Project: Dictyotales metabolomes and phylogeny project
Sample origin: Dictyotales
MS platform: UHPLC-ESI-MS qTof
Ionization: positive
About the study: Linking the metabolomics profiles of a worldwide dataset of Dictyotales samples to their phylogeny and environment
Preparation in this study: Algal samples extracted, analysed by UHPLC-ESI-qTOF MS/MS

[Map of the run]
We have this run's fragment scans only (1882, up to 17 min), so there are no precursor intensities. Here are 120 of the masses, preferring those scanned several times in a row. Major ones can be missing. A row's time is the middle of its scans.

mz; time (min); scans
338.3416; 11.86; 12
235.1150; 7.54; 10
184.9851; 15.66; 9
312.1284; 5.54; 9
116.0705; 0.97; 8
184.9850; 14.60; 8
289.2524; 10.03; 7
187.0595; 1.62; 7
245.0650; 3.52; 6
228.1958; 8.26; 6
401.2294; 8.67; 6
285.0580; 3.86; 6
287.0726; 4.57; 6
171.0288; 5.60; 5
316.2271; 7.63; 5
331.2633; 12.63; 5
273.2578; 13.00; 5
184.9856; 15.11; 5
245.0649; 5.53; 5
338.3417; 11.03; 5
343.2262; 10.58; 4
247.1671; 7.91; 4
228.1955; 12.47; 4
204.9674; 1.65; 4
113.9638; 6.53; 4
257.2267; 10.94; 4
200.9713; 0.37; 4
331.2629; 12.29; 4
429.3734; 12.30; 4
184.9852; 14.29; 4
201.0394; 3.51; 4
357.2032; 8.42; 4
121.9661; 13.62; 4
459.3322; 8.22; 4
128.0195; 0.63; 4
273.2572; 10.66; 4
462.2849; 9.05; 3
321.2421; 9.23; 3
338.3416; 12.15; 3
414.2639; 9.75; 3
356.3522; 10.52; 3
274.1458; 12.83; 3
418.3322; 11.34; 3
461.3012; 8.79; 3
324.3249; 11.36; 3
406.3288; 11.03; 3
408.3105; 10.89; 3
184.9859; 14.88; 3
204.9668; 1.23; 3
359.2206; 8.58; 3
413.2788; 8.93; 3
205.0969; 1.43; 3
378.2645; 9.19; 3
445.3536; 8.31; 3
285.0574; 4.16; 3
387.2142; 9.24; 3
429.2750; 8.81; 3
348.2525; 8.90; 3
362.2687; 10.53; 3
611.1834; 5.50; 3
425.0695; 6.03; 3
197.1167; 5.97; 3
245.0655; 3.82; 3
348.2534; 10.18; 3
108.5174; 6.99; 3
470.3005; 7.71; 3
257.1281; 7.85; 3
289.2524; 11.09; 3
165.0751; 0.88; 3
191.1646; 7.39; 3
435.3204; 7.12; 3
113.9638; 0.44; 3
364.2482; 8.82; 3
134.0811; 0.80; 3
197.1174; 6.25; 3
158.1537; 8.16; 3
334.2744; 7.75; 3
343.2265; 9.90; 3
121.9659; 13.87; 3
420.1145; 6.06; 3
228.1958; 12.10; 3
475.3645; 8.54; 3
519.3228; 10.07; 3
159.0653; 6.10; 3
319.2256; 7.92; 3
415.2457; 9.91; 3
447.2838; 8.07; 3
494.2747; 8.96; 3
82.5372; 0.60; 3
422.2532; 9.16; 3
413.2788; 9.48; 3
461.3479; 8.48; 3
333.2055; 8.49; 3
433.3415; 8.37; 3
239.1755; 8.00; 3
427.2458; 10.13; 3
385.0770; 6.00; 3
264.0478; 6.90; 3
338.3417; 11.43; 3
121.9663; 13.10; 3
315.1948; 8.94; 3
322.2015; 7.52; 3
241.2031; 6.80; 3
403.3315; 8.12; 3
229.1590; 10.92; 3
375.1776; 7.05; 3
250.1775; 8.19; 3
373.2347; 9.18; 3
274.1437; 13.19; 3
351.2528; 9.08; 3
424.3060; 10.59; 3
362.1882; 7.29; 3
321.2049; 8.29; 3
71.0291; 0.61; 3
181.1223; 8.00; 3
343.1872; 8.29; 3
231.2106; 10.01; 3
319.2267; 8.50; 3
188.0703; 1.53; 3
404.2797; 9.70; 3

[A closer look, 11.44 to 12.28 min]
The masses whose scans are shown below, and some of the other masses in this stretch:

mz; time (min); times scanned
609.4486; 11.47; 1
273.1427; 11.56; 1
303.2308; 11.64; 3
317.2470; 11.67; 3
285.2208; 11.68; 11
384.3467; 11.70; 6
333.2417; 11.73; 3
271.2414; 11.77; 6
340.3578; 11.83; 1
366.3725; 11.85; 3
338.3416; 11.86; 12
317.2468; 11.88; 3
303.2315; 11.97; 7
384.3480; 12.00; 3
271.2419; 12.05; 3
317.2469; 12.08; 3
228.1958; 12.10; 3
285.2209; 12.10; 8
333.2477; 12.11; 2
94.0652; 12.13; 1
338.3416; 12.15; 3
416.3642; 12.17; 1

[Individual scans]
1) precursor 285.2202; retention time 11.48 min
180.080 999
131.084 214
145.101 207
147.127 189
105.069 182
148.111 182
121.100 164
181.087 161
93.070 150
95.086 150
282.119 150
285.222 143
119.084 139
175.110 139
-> Ion formula C20H29O+; adduct and structure open. Some main peaks are unassigned, so the spectrum may be mixed.

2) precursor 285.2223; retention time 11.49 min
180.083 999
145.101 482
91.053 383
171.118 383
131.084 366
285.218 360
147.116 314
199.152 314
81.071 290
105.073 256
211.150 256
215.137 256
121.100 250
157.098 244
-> Ion formula C20H29O+; adduct and structure open. A better scan would help confirm this. Some main peaks are unassigned, so the spectrum may be mixed.

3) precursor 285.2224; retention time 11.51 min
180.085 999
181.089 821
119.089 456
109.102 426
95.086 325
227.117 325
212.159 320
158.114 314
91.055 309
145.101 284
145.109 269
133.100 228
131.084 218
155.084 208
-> Ion formula C20H29O+; adduct and structure open. A better scan would help confirm this. Some main peaks are unassigned, so the spectrum may be mixed.

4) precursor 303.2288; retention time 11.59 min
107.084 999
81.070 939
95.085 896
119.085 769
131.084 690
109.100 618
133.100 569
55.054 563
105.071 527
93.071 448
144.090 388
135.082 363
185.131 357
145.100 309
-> By mass alone: 109.100 C8H13+, 95.085 C7H11+, 93.071 C7H9+, 81.070 C6H9+, 55.054 C4H7+.

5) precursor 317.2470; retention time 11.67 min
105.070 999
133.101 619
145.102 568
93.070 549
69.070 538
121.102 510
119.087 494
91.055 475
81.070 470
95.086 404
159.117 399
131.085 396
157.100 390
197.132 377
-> Ion formula C21H33O2+; adduct and structure open. Confidence 1.00.
Structure candidates for C21H32O2 [M+H]+, most likely first:
  Norboletone, CCC1(O)CCC2C3CCC4=CC(=O)CCC4C3CCC21CC (0.23)
  pregnenolone, CC(=O)C1CCC2C3CC=C4CC(O)CCC4(C)C3CCC12C (0.03)
  other (0.74)
Peaks:
  69.070: C5H9+
  81.070: C6H9+
  91.055: C7H7+
  93.070: C7H9+
  95.086: C7H11+
  105.070: C8H9+
  121.102: C9H13+ (C12H20O2 lost)
  131.085: C10H11+ (C11H22O2 lost)
  133.101: C10H13+ (C11H20O2 lost)
  145.102: C11H13+ (C10H20O2 lost)
  159.117: C12H15+ (C9H18O2 lost)

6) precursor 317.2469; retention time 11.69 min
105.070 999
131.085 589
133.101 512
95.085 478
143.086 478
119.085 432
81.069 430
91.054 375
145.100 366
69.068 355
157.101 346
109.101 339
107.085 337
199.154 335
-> Ion formula C21H33O2+; adduct and structure open. Confidence 1.00.
Structure candidates for C21H32O2 [M+H]+, most likely first:
  Cyclopregnol, CC(=O)C1CCC2C3CC(O)C45CC4CCC5(C)C3CCC12C (0.07)
  C=CC12CCC(O)CC1=CCC1C2CCC2(C)C(OC)CCC12 (0.04)
  pregnenolone, CC(=O)C1CCC2C3CC=C4CC(O)CCC4(C)C3CCC12C (0.03)
  other (0.86)
Peaks:
  81.069: C6H9+
  91.054: C7H7+
  95.085: C7H11+
  105.070: C8H9+
  107.085: C8H11+
  109.101: C8H13+
  119.085: C9H11+ (C12H22O2 lost)
  131.085: C10H11+ (C11H22O2 lost)
  133.101: C10H13+ (C11H20O2 lost)
  143.086: C11H11+ (C10H22O2 lost)
  157.101: C12H13+ (C9H20O2 lost)

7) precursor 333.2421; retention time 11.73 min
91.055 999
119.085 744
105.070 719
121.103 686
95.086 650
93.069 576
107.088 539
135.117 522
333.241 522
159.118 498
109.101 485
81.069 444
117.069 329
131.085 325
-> Ion formula C21H33O3+; adduct and structure open. Confidence 0.99.
Peaks:
  81.069: C6H9+
  91.055: C7H7+
  93.069: C7H9+
  95.086: C7H11+
  105.070: C8H9+
  109.101: C8H13+
  119.085: C9H11+
  131.085: C10H11+
  135.117: C10H15+ (C11H18O3 lost)
  159.118: C12H15+ (C9H18O3 lost)
  333.241: C21H33O3+ precursor

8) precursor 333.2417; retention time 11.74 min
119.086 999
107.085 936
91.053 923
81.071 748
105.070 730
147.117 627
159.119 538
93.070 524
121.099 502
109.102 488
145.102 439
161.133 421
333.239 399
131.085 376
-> Ion formula C21H33O3+; adduct and structure open. Confidence 1.00.
Structure candidates for C21H32O3 [M+H]+, most likely first:
  5beta-dihydrodeoxycorticosterone, CC12CCC(=O)CC1CCC1C2CCC2(C)C(C(=O)CO)CCC12 (0.07)
  21-Hydroxypregnenolone, CC12CCC(O)CC1=CCC1C2CCC2(C)C(C(=O)CO)CCC12 (0.05)
  Alfaxalone, CC(=O)C1CCC2C3CCC4CC(O)CCC4(C)C3C(=O)CC12C (0.04)
  other (0.84)
Peaks:
  81.071: C6H9+
  91.053: C7H7+
  93.070: C7H9+
  105.070: C8H9+
  107.085: C8H11+
  119.086: C9H11+
  131.085: C10H11+
  145.102: C11H13+ (C10H20O3 lost)
  147.117: C11H15+ (C10H18O3 lost)
  161.133: C12H17+ (C9H16O3 lost)
  333.239: C21H33O3+ precursor

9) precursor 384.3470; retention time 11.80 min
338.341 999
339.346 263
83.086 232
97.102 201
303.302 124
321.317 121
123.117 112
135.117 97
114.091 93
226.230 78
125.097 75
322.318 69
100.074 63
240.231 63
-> Ion formula C23H46NO3+; adduct and structure open. Confidence 1.00.
Peaks:
  83.086: C6H11+
  97.102: C7H13+
  114.091: C6H12NO+
  123.117: C9H15+
  125.097: C8H13O+
  135.117: C10H15+
  240.231: C15H30NO+ (C8H16O2 lost)
  338.341: C22H44NO+ (CH2O2 lost)

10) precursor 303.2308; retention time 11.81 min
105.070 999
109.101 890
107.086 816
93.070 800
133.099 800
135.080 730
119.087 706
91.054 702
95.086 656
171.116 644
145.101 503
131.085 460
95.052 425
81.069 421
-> Ion formula C20H31O2+; adduct and structure open. Confidence 1.00.
Structure candidates for C20H30O2 [M+H]+, most likely first:
  Norethandrolone, CCC1(O)CCC2C3CCC4=CC(=O)CCC4C3CCC21C (0.07)
  Metenolone, CC1=CC(=O)CC2CCC3C4CCC(O)C4(C)CCC3C12C (0.03)
  Oxendolone, CCC1CC2C3CCC4=CC(=O)CCC4C3CCC2(C)C1O (0.03)
  other (0.87)
Peaks:
  81.069: C6H9+
  91.054: C7H7+
  93.070: C7H9+
  95.086: C7H11+
  105.070: C8H9+ (C12H22O2 lost)
  107.086: C8H11+ (C12H20O2 lost)
  109.101: C8H13+ (C12H18O2 lost)
  131.085: C10H11+ (C10H20O2 lost)
  135.080: C9H11O+ (C11H20O lost)
  145.101: C11H13+ (C9H18O2 lost)

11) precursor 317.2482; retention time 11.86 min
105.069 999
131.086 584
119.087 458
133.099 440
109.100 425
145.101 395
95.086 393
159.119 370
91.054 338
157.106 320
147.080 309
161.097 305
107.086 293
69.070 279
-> Ion formula C21H33O2+; adduct and structure open. Confidence 1.00.
Peaks:
  69.070: C5H9+
  91.054: C7H7+
  95.086: C7H11+
  105.069: C8H9+
  107.086: C8H11+
  109.100: C8H13+
  131.086: C10H11+ (C11H22O2 lost)
  145.101: C11H13+ (C10H20O2 lost)
  147.080: C10H11O+ (C11H22O lost)
  161.097: C11H13O+ (C10H20O lost)

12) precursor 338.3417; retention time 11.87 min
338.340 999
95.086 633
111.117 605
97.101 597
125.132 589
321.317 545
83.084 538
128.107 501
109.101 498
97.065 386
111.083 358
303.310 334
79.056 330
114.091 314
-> Ion formula C22H44NO+; adduct and structure open. Possibly formed in the source. Confidence 1.00.
Peaks:
  95.086: C7H11+
  97.065: C6H9O+
  97.101: C7H13+
  109.101: C8H13+
  111.117: C8H15+
  114.091: C6H12NO+
  125.132: C9H17+
  128.107: C7H14NO+
  321.317: C22H41O+ (NH3 lost)
  338.340: C22H44NO+ precursor

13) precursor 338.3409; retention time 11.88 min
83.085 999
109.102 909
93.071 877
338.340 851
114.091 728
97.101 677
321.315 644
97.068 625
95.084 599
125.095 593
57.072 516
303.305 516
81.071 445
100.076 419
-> Ion formula C22H44NO+; adduct and structure open. Possibly formed in the source. Confidence 0.99.
Peaks:
  81.071: C6H9+
  83.085: C6H11+
  93.071: C7H9+
  97.101: C7H13+
  100.076: C5H10NO+
  109.102: C8H13+
  114.091: C6H12NO+
  303.305: C22H39+ (H2O + NH3 lost)
  321.315: C22H41O+ (NH3 lost)
  338.340: C22H44NO+ precursor

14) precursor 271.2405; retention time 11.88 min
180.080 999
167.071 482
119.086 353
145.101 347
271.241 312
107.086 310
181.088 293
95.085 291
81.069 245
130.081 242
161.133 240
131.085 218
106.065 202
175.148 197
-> Best ion formula, uncertain: C20H31+. A better scan would help confirm this. Some main peaks are unassigned, so the spectrum may be mixed.

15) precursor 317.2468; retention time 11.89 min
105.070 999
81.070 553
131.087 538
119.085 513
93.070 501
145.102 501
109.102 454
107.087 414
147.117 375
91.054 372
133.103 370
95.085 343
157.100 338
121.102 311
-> Ion formula C21H33O2+; adduct and structure open. Confidence 1.00.
Peaks:
  81.070: C6H9+
  91.054: C7H7+
  93.070: C7H9+
  95.085: C7H11+
  105.070: C8H9+
  109.102: C8H13+
  119.085: C9H11+ (C12H22O2 lost)
  121.102: C9H13+ (C12H20O2 lost)
  145.102: C11H13+ (C10H20O2 lost)
  147.117: C11H15+ (C10H18O2 lost)
  157.100: C12H13+ (C9H20O2 lost)

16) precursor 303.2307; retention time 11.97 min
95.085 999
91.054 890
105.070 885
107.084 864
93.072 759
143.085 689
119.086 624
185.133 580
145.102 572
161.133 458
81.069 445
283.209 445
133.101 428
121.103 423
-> Ion formula C20H31O2+; adduct and structure open.

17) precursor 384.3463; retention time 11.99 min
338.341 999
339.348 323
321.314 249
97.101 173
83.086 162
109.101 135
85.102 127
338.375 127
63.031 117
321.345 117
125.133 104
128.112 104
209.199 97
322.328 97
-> Ion formula C23H46NO3+; adduct and structure open. Confidence 1.00.
Peaks:
  83.086: C6H11+
  85.102: C6H13+
  97.101: C7H13+
  109.101: C8H13+
  125.133: C9H17+
  321.314: C22H41O+ (CH5NO2 lost)
  338.341: C22H44NO+ (CH2O2 lost)

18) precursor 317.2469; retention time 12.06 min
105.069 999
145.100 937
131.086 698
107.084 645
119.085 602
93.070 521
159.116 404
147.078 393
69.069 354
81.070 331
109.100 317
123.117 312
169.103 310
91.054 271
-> Ion formula C21H33O2+; adduct and structure open. Confidence 1.00.
Peaks:
  69.069: C5H9+
  81.070: C6H9+
  91.054: C7H7+
  93.070: C7H9+
  105.069: C8H9+
  109.100: C8H13+
  119.085: C9H11+ (C12H22O2 lost)
  123.117: C9H15+ (C12H18O2 lost)
  131.086: C10H11+ (C11H22O2 lost)
  145.100: C11H13+ (C10H20O2 lost)
  159.116: C12H15+ (C9H18O2 lost)

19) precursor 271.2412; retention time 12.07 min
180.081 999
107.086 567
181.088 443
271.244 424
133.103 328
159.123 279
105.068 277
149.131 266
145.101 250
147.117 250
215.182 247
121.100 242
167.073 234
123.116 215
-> Ion formula C20H31+; adduct and structure open. A better scan would help confirm this. Some main peaks are unassigned, so the spectrum may be mixed.

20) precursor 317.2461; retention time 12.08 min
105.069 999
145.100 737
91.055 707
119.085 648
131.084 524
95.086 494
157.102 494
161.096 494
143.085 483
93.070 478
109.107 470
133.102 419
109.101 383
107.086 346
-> Ion formula C21H33O2+; adduct and structure open. Confidence 0.99. Class: Steroids and steroid derivatives.
Peaks:
  91.055: C7H7+
  93.070: C7H9+
  95.086: C7H11+
  107.086: C8H11+
  109.101: C8H13+
  119.085: C9H11+ (C12H22O2 lost)
  143.085: C11H11+ (C10H22O2 lost)
  145.100: C11H13+ (C10H20O2 lost)
  157.102: C12H13+ (C9H20O2 lost)
  161.096: C11H13O+ (C10H20O lost)

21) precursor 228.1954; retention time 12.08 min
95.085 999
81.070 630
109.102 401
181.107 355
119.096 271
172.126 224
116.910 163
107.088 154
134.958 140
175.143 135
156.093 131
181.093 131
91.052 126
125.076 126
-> Ion formula C13H26NO2+; adduct and structure open. Some main peaks are unassigned, so the spectrum may be mixed.

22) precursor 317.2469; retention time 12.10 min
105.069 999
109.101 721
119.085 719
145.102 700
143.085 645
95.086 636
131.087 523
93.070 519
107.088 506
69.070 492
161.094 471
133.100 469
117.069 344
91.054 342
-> Ion formula C21H33O2+; adduct and structure open. Confidence 1.00.
Peaks:
  69.070: C5H9+
  91.054: C7H7+
  93.070: C7H9+
  95.086: C7H11+
  105.069: C8H9+
  109.101: C8H13+
  117.069: C9H9+
  119.085: C9H11+ (C12H22O2 lost)
  133.100: C10H13+ (C11H20O2 lost)
  143.085: C11H11+ (C10H22O2 lost)
  145.102: C11H13+ (C10H20O2 lost)

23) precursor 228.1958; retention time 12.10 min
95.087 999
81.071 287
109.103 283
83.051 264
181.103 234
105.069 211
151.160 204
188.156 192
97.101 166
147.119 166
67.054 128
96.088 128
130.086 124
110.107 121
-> Best ion formula, uncertain: C13H26NO2+. Some main peaks are unassigned, so the spectrum may be mixed.

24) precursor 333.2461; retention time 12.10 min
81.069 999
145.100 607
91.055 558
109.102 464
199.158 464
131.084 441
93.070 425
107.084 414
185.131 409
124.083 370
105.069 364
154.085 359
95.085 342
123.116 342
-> By mass alone: 105.069 C8H9+, 95.085 C7H11+, 93.070 C7H9+, 91.055 C7H7+, 81.069 C6H9+. Commonly read as 91.055 (benzyl or tropylium), though other structures fit.

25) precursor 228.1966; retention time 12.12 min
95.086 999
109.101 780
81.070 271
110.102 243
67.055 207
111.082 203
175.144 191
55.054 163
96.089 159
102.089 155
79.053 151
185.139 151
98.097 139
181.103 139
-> Ion formula C13H26NO2+; adduct and structure open. A better scan would help confirm this. Confidence 0.91.
Structure candidates for C13H25NO2 [M+H]+, most likely first:
  13-aminotridec-8-enoic acid, NCCCCC=CCCCCCCC(=O)O (0.28)
  other (0.72)
Peaks:
  55.054: C4H7+ (C9H19NO2 lost)
  67.055: C5H7+ (C8H19NO2 lost)
  79.053: C6H7+
  81.070: C6H9+ (C7H17NO2 lost)
  95.086: C7H11+ (C6H15NO2 lost)
  98.097: C6H12N+ (C7H14O2 lost)
  109.101: C8H13+ (C5H13NO2 lost)

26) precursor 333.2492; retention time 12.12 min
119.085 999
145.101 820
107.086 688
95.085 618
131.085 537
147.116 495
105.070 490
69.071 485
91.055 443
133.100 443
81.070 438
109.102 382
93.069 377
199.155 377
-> By mass alone: 131.085 C10H11+, 119.085 C9H11+, 109.102 C8H13+, 107.086 C8H11+, 105.070 C8H9+, 95.085 C7H11+, 93.069 C7H9+, 91.055 C7H7+, 81.070 C6H9+. Commonly read as 91.055 (benzyl or tropylium), though other structures fit.

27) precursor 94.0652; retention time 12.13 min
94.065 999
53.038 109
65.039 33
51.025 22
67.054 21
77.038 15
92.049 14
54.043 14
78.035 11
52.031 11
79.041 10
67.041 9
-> Ion formula C6H8N+; adduct and structure open. Confidence 1.00. Class: Pyridines and derivatives.
Peaks:
  53.038: C4H5+ (C2H3N lost)
  65.039: C5H5+ (CH3N lost)
  67.054: C5H7+ (HCN lost)
  77.038: C6H5+ (NH3 lost)
  94.065: C6H8N+ precursor

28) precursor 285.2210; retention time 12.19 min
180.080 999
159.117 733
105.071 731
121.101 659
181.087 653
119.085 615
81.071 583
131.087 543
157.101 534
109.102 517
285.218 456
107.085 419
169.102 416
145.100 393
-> Ion formula C20H29O+; adduct and structure open.

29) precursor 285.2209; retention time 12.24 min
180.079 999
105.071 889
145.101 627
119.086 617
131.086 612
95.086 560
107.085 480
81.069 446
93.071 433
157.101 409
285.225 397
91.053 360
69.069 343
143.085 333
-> Ion formula C20H29O+; adduct and structure open. Confidence 1.00.
Peaks:
  69.069: C5H9+
  81.069: C6H9+
  93.071: C7H9+ (C13H20O lost)
  95.086: C7H11+ (C13H18O lost)
  105.071: C8H9+ (C12H20O lost)
  107.085: C8H11+ (C12H18O lost)
  119.086: C9H11+ (C11H18O lost)
  131.086: C10H11+ (C10H18O lost)
  143.085: C11H11+ (C9H18O lost)
  145.101: C11H13+ (C9H16O lost)
  157.101: C12H13+ (C8H16O lost)
  285.225: C20H29O+ precursor

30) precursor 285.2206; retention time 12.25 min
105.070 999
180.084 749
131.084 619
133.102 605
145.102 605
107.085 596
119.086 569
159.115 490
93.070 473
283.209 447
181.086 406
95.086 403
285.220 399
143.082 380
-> Ion formula C20H29O+; adduct and structure open. Confidence 1.00.
Peaks:
  93.070: C7H9+ (C13H20O lost)
  95.086: C7H11+ (C13H18O lost)
  105.070: C8H9+ (C12H20O lost)
  107.085: C8H11+ (C12H18O lost)
  119.086: C9H11+ (C11H18O lost)
  133.102: C10H13+ (C10H16O lost)
  145.102: C11H13+ (C9H16O lost)
  285.220: C20H29O+ precursor

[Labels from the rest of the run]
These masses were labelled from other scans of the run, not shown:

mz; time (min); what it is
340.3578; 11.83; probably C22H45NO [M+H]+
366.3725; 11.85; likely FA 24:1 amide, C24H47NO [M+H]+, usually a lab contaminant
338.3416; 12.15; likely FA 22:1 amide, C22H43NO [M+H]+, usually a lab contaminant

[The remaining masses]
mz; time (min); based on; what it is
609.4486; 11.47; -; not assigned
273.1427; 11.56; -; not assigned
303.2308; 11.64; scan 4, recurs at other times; not assigned (perhaps background, or a peak's tail)
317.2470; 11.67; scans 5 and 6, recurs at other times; C21H33O2+ (perhaps background, or a peak's tail)
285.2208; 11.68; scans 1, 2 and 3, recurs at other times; probably C20H29O+ (the spectrum may be mixed) (perhaps background, or a peak's tail)
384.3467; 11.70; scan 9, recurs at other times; C23H46NO3+ (perhaps background, or a peak's tail)
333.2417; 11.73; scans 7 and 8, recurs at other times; C21H33O3+ (perhaps background, or a peak's tail)
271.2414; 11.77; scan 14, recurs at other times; tentatively C20H31+ (the spectrum may be mixed) (perhaps background, or a peak's tail)
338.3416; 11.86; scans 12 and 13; C22H44NO+
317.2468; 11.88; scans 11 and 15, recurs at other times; C21H33O2+ (perhaps background, or a peak's tail)
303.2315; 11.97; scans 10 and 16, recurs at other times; C20H31O2+ (perhaps background, or a peak's tail)
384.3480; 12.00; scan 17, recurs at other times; C23H46NO3+ (perhaps background, or a peak's tail)
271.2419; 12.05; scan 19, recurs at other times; probably C20H31+ (the spectrum may be mixed) (perhaps background, or a peak's tail)
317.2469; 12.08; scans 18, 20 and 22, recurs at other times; C21H33O2+ (perhaps background, or a peak's tail)
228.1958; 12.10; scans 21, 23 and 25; probably C13H26NO2+ (the spectrum may be mixed)
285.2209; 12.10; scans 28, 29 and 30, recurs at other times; probably C20H29O+ (perhaps background, or a peak's tail)
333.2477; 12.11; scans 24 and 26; not assigned
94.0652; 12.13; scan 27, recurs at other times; C6H8N+ (perhaps background, or a peak's tail)
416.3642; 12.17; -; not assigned